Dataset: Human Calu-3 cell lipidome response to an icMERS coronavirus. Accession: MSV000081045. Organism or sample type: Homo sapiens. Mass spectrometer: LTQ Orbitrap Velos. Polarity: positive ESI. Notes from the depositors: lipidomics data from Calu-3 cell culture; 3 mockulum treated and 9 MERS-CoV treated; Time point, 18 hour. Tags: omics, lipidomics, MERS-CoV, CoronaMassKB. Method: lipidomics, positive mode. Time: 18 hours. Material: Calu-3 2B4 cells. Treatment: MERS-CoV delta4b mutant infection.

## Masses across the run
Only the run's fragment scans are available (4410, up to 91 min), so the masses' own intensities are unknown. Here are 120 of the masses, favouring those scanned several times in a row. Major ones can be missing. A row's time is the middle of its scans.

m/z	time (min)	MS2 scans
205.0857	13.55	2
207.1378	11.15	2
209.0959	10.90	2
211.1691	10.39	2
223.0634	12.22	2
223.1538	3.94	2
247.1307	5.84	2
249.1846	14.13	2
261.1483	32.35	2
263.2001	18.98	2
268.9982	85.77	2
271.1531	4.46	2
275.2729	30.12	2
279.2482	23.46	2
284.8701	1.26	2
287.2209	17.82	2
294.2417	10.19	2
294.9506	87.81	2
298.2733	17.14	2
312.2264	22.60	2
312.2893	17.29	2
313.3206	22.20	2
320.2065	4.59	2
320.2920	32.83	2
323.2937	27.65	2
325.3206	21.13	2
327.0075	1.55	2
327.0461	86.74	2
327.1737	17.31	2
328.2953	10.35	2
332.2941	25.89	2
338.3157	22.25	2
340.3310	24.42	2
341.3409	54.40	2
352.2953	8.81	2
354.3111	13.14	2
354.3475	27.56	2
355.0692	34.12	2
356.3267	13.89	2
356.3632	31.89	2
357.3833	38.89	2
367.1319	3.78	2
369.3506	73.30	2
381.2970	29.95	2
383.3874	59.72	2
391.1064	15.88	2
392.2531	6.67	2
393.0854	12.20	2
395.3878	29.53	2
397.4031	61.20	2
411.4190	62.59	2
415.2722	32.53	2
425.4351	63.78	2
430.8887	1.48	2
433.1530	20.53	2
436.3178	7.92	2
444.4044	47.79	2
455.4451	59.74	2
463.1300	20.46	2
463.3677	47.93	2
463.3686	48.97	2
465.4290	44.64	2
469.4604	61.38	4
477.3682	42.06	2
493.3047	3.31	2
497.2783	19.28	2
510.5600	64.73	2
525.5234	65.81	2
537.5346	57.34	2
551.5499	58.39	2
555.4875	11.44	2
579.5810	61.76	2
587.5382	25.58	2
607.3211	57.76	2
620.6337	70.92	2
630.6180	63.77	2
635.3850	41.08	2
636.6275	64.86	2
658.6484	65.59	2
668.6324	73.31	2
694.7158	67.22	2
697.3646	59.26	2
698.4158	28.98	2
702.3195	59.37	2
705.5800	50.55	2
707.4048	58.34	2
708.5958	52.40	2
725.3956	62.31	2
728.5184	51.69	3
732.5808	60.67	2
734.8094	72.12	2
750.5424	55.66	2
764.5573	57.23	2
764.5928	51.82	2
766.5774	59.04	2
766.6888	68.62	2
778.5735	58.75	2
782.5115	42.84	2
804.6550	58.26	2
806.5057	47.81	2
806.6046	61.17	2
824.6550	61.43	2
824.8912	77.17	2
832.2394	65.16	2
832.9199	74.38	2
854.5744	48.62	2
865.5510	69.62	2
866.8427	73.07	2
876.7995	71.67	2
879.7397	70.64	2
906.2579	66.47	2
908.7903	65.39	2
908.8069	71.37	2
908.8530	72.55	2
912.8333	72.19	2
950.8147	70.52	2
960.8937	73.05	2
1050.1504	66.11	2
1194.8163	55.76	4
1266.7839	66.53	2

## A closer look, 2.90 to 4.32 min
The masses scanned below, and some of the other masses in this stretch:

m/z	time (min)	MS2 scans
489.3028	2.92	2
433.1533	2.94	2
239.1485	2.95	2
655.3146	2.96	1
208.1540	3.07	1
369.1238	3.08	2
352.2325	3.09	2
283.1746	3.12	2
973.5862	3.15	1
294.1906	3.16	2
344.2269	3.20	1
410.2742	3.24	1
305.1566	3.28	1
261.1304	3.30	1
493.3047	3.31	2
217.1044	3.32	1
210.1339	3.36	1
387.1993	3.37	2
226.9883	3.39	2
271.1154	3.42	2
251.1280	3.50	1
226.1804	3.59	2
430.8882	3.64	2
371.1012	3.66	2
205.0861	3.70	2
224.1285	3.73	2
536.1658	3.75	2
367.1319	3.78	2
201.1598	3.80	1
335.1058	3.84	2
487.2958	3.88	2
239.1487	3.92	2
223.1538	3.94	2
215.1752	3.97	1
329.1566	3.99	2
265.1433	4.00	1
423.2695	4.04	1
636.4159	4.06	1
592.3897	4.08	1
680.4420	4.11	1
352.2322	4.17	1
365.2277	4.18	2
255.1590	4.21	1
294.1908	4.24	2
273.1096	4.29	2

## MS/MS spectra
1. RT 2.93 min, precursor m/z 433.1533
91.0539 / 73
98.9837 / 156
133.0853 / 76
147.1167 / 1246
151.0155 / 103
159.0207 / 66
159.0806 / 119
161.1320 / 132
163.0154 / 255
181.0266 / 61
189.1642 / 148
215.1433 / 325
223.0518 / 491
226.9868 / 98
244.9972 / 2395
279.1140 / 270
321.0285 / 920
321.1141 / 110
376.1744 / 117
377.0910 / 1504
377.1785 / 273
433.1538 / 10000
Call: Losses from the precursor: C4H8 to 377.0910. Low-mass fragments fit 161.1320 C12H17+, 147.1167 C11H15+. Candidate ion formulas, none certain: C24H27NaO4P+, score 0.15.

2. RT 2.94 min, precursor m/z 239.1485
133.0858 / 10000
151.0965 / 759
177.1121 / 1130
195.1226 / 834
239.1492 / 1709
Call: [M+H]+ of C10H22O6; best candidate, uncertain: pentaethylene glycol, OCCOCCOCCOCCOCCO. Likely class: Organooxygen compounds.
Chance of each structure for C10H22O6 [M+H]+: pentaethylene glycol, OCCOCCOCCOCCOCCO, p=0.68; none of these, p=0.32
Peak formulas, by exact mass: 239.1492: C10H23O6+ (precursor); 195.1226: C8H19O5+; 177.1121: C8H17O4+; 151.0965: C6H15O4+; 133.0858: C6H13O3+

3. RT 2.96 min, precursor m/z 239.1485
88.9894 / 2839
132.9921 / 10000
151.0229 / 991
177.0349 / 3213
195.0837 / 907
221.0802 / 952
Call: Composition C10H23O6+; not identified further. A better scan would help confirm this. Much of the strong signal is not assigned to this ion.

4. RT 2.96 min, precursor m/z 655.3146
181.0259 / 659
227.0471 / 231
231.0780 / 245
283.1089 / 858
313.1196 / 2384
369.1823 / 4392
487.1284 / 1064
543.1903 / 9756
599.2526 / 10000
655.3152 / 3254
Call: Losses from the precursor: C4H8 to 599.2526. Candidate ion formulas, none certain: C33H53O9P2+, score 0.29; C38H49NaO6P+, score 0.08.

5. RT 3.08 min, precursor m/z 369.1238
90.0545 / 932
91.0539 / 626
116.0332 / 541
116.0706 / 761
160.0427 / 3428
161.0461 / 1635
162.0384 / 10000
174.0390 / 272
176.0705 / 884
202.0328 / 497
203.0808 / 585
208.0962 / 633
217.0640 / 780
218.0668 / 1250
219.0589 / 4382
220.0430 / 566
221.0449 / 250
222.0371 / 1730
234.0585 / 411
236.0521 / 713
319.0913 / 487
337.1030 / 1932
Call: Low-mass fragments fit 116.0706 C5H10NO2+, 91.0539 C7H7+, 90.0545 C3H8NO2+.

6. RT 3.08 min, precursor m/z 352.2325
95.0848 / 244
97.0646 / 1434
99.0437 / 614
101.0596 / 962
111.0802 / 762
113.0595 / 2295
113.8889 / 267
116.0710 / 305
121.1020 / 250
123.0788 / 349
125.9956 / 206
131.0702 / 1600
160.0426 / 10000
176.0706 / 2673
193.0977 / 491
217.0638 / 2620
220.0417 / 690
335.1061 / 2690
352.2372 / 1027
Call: Composition C16H34NO7+; not identified further. A better scan would help confirm this. Much of the strong signal is not assigned to this ion.

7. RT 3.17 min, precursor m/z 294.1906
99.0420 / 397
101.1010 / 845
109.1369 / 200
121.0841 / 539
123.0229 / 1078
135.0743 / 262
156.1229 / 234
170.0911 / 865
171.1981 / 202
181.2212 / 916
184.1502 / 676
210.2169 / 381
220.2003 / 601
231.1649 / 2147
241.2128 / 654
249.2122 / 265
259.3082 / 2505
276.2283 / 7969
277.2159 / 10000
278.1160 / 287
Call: Best ion formula, uncertain: C13H28NO6+. A better scan would help confirm this. Much of the strong signal is not assigned to this ion.

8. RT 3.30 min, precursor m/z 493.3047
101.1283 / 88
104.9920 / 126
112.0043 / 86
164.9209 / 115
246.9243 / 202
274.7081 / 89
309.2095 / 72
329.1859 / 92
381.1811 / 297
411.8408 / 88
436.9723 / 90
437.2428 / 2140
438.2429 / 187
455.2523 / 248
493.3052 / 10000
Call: Losses from the precursor: C4H8 to 437.2428. Candidate ion formulas, none certain: C30H41N2O4+, score 0.21.

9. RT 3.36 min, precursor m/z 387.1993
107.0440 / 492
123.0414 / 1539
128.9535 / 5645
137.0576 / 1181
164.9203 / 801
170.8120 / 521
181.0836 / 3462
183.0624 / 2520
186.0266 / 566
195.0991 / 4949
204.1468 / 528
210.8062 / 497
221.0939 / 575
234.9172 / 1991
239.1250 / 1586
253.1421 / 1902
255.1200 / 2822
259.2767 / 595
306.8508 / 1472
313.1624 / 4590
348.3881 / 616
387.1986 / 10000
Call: Likely formula C17H32O8 ([M+Na]+, ion C17H32NaO8+). A better scan would help confirm this.
Peak formulas, by exact mass: 387.1986: C17H32NaO8+ (precursor); 313.1624: C14H26NaO6+; 255.1200: C11H20NaO5+; 239.1250: C11H20NaO4+; 195.0991: C9H16NaO3+; 183.0624: C7H12NaO4+; 181.0836: C8H14NaO3+; 137.0576: C6H10NaO2+; 123.0414: C5H8NaO2+

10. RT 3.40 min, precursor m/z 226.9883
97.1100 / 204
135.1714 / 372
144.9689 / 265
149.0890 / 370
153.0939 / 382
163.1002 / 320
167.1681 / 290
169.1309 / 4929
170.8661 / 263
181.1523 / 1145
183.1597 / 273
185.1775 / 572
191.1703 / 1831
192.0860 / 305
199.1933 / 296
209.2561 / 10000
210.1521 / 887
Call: Probably not a sample metabolite as such: salt cluster ion, C4H7O5Na4+. A better scan would help confirm this.

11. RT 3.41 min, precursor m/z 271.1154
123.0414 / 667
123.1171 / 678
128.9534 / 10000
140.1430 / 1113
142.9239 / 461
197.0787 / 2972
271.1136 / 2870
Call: No annotation.

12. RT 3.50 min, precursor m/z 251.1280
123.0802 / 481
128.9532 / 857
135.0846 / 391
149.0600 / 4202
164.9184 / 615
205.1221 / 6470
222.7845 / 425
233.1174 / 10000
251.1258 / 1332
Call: Likely formula C14H18O4 ([M+H]+, ion C14H19O4+). Likely class: Organooxygen compounds.
Chance of each structure for C14H18O4 [M+H]+: 5-(4-ethoxyphenyl)-3-methyl-5-oxopentanoic acid, CCOc1ccc(C(=O)CC(C)CC(=O)O)cc1, p=0.22; 6-(4-ethoxyphenyl)-6-oxohexanoic acid, CCOc1ccc(C(=O)CCCCC(=O)O)cc1, p=0.17; none of these, p=0.61
Peak formulas, by exact mass: 251.1258: C14H19O4+ (precursor); 233.1174: C14H17O3+; 205.1221: C13H17O2+; 149.0600: C9H9O2+; 123.0802: C8H11O+

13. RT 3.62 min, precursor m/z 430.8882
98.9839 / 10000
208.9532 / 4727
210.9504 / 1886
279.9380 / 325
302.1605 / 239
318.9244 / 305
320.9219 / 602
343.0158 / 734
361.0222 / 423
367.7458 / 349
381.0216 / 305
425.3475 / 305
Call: Reads as inorganic or metal-containing ion.

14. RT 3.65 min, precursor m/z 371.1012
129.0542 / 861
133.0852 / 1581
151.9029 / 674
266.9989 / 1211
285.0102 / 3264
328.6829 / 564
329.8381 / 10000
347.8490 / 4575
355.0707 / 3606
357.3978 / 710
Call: Reads as siloxane background ion.

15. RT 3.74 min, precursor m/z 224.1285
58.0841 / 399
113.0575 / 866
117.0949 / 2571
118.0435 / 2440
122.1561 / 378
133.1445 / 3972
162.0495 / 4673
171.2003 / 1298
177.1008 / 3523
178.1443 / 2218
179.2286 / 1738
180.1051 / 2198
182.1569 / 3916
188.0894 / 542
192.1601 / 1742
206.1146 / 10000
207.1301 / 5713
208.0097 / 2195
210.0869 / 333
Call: Best ion formula, uncertain: C12H18NO3+. A better scan would help confirm this. Much of the strong signal is not assigned to this ion.

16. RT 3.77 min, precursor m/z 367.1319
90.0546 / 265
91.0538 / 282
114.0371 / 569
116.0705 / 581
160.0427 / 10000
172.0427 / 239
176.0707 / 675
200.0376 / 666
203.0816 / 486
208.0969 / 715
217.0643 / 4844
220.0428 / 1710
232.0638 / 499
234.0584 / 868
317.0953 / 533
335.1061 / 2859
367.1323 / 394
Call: Likely COC(=O)C(NC(=O)Cc1ccccc1)C1NC(C(=O)O)C(C)(C)S1 (C17H22N2O5S, [M+H]+). Likely class: Carboxylic acids and derivatives.
Chance of each structure for C17H22N2O5S [M+H]+: COC(=O)C(NC(=O)Cc1ccccc1)C1NC(C(=O)O)C(C)(C)S1, p=0.72; none of these, p=0.28
Peak formulas, by exact mass: 367.1323: C17H23N2O5S+ (precursor); 335.1061: C16H19N2O4S+; 317.0953: C16H17N2O3S+; 234.0584: C12H12NO2S+; 232.0638: C9H14NO4S+ (piece *C(C(=O)OC)C1NC(C(=O)O)C(C)(C)S1); 220.0428: C11H10NO2S+; 208.0969: C11H14NO3+ (piece *C(NC(=O)Cc1ccccc1)C(=O)OC); 203.0816: C11H11N2O2+; 200.0376: C8H10NO3S+; 176.0707: C10H10NO2+; 160.0427: C6H10NO2S+ (piece *C1NC(C(=O)O)C(C)(C)S1); 116.0705: C5H10NO2+; 114.0371: C5H8NS+

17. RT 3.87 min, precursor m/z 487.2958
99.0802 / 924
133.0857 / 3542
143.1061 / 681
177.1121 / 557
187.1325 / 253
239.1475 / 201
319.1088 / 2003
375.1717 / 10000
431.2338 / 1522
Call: Likely formula C29H43O4P ([M+H]+, ion C29H44O4P+).
Chance of each structure for C29H43O4P [M+H]+: CC(C)(C)c1cc2c(c(C(C)(C)C)c1)OP(=O)(O)Oc1c(cc(C(C)(C)C)cc1C(C)(C)C)C2, p=0.52; none of these, p=0.48
Peak formulas, by exact mass: 431.2338: C25H36O4P+; 375.1717: C21H28O4P+; 319.1088: C17H20O4P+; 99.0802: C6H11O+

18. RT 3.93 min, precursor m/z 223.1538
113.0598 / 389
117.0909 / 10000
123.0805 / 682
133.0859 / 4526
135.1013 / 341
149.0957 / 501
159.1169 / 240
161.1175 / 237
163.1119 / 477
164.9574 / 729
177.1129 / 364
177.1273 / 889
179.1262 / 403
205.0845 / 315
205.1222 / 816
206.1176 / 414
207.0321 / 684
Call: [M+H]+ of C10H22O5; best candidate, uncertain: 3,6,9,12-Tetraoxatetradecan-1-ol, CCOCCOCCOCCOCCO. Likely class: Organooxygen compounds.
Chance of each structure for C10H22O5 [M+H]+: 3,6,9,12-Tetraoxatetradecan-1-ol, CCOCCOCCOCCOCCO, p=0.68; none of these, p=0.32
Peak formulas, by exact mass: 133.0859: C6H13O3+; 123.0805: C8H11O+; 117.0909: C6H13O2+

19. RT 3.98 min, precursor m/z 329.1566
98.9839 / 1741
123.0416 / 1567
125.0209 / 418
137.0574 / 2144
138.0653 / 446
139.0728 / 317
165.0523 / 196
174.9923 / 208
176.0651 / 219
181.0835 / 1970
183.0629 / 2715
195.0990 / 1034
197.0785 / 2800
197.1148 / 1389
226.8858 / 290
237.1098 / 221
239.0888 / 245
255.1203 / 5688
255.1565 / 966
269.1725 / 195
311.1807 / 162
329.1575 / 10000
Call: Losses from the precursor: C2H2O3 to 255.1565, C5H8O4 to 197.1148. Candidate ion formulas, none certain: C14H26NaO7+, score 0.18.

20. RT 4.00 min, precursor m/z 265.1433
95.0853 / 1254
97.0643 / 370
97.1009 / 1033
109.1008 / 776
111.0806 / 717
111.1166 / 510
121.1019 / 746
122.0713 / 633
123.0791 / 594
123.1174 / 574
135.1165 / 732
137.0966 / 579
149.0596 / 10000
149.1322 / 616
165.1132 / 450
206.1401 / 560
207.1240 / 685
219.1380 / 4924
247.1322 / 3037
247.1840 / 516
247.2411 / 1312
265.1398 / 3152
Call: Composition C15H21O4+; not identified further.
Peak formulas, by exact mass: 247.1322: C15H19O3+; 219.1380: C14H19O2+; 149.1322: C11H17+; 149.0596: C9H9O2+; 137.0966: C9H13O+; 135.1165: C10H15+; 123.1174: C9H15+; 121.1019: C9H13+; 111.1166: C8H15+; 111.0806: C7H11O+; 109.1008: C8H13+; 97.1009: C7H13+; 95.0853: C7H11+

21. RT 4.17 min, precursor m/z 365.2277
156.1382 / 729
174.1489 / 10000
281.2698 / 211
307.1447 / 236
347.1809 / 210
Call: Low-mass fragments fit 174.1489 C9H20NO2+, 156.1382 C9H18NO+. Candidate ion formulas, none certain: C16H33N2O7+, score 0.18.

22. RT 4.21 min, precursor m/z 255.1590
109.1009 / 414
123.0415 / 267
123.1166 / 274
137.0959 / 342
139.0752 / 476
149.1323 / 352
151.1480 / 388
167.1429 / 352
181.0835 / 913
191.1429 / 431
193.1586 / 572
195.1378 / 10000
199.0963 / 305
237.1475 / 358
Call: Composition C14H23O4+; not identified further.
Peak formulas, by exact mass: 195.1378: C12H19O2+; 193.1586: C13H21O+; 191.1429: C13H19O+; 139.0752: C8H11O2+; 109.1009: C8H13+

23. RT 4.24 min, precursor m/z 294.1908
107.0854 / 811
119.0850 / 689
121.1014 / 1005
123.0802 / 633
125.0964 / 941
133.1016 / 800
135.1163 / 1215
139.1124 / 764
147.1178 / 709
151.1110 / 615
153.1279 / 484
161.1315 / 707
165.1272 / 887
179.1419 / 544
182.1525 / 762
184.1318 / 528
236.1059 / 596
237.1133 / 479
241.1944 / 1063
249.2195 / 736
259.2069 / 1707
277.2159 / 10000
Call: Best ion formula, uncertain: C13H28NO6+. Another ion of the same compound would help confirm this.

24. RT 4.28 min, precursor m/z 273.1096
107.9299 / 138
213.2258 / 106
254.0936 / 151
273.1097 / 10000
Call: Composition C14H18NaO4+; not identified further. Another ion of the same compound would help confirm this.

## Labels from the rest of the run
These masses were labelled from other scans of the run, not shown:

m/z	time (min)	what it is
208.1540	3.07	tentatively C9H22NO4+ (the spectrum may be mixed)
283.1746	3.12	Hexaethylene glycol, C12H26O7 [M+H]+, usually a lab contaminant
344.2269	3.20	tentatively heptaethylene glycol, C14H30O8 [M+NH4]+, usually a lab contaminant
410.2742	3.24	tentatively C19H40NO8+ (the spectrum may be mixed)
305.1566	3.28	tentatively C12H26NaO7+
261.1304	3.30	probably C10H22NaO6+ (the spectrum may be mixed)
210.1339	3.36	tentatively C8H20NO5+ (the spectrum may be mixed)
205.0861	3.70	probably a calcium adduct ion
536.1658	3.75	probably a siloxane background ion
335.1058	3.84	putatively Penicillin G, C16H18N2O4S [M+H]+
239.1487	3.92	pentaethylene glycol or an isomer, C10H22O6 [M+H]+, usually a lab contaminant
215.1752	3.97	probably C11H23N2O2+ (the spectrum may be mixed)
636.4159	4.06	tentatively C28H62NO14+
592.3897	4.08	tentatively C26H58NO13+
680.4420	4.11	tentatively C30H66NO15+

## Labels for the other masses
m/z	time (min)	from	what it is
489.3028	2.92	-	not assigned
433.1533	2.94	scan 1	not assigned
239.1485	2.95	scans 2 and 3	tentatively pentaethylene glycol, C10H22O6 [M+H]+, usually a lab contaminant
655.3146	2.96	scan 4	not assigned
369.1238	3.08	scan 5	not assigned
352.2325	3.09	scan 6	probably C16H34NO7+ (the spectrum may be mixed)
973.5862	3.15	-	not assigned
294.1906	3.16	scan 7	tentatively C13H28NO6+ (the spectrum may be mixed)
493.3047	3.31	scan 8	not assigned
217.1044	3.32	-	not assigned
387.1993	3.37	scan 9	probably C17H32O8 [M+Na]+
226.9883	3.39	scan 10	probably a salt cluster ion
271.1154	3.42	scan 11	not assigned
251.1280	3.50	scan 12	probably C14H18O4 [M+H]+
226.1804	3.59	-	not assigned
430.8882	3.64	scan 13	probably an inorganic or metal-containing ion
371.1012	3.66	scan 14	probably a siloxane background ion
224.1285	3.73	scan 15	tentatively C12H18NO3+ (the spectrum may be mixed)
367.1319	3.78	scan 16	likely COC(=O)C(NC(=O)Cc1ccccc1)C1NC(C(=O)O)C(C)(C)S1, C17H22N2O5S [M+H]+
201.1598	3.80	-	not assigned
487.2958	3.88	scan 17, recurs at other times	probably C29H43O4P [M+H]+ (perhaps background, or a peak's tail)
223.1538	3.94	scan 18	tentatively 3,6,9,12-Tetraoxatetradecan-1-ol, C10H22O5 [M+H]+, usually a lab contaminant
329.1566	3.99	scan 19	not assigned
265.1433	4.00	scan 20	C15H21O4+
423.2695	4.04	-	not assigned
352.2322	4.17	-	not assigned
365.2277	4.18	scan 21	not assigned
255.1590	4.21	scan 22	C14H23O4+
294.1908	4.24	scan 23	tentatively C13H28NO6+
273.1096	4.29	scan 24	probably C14H18NaO4+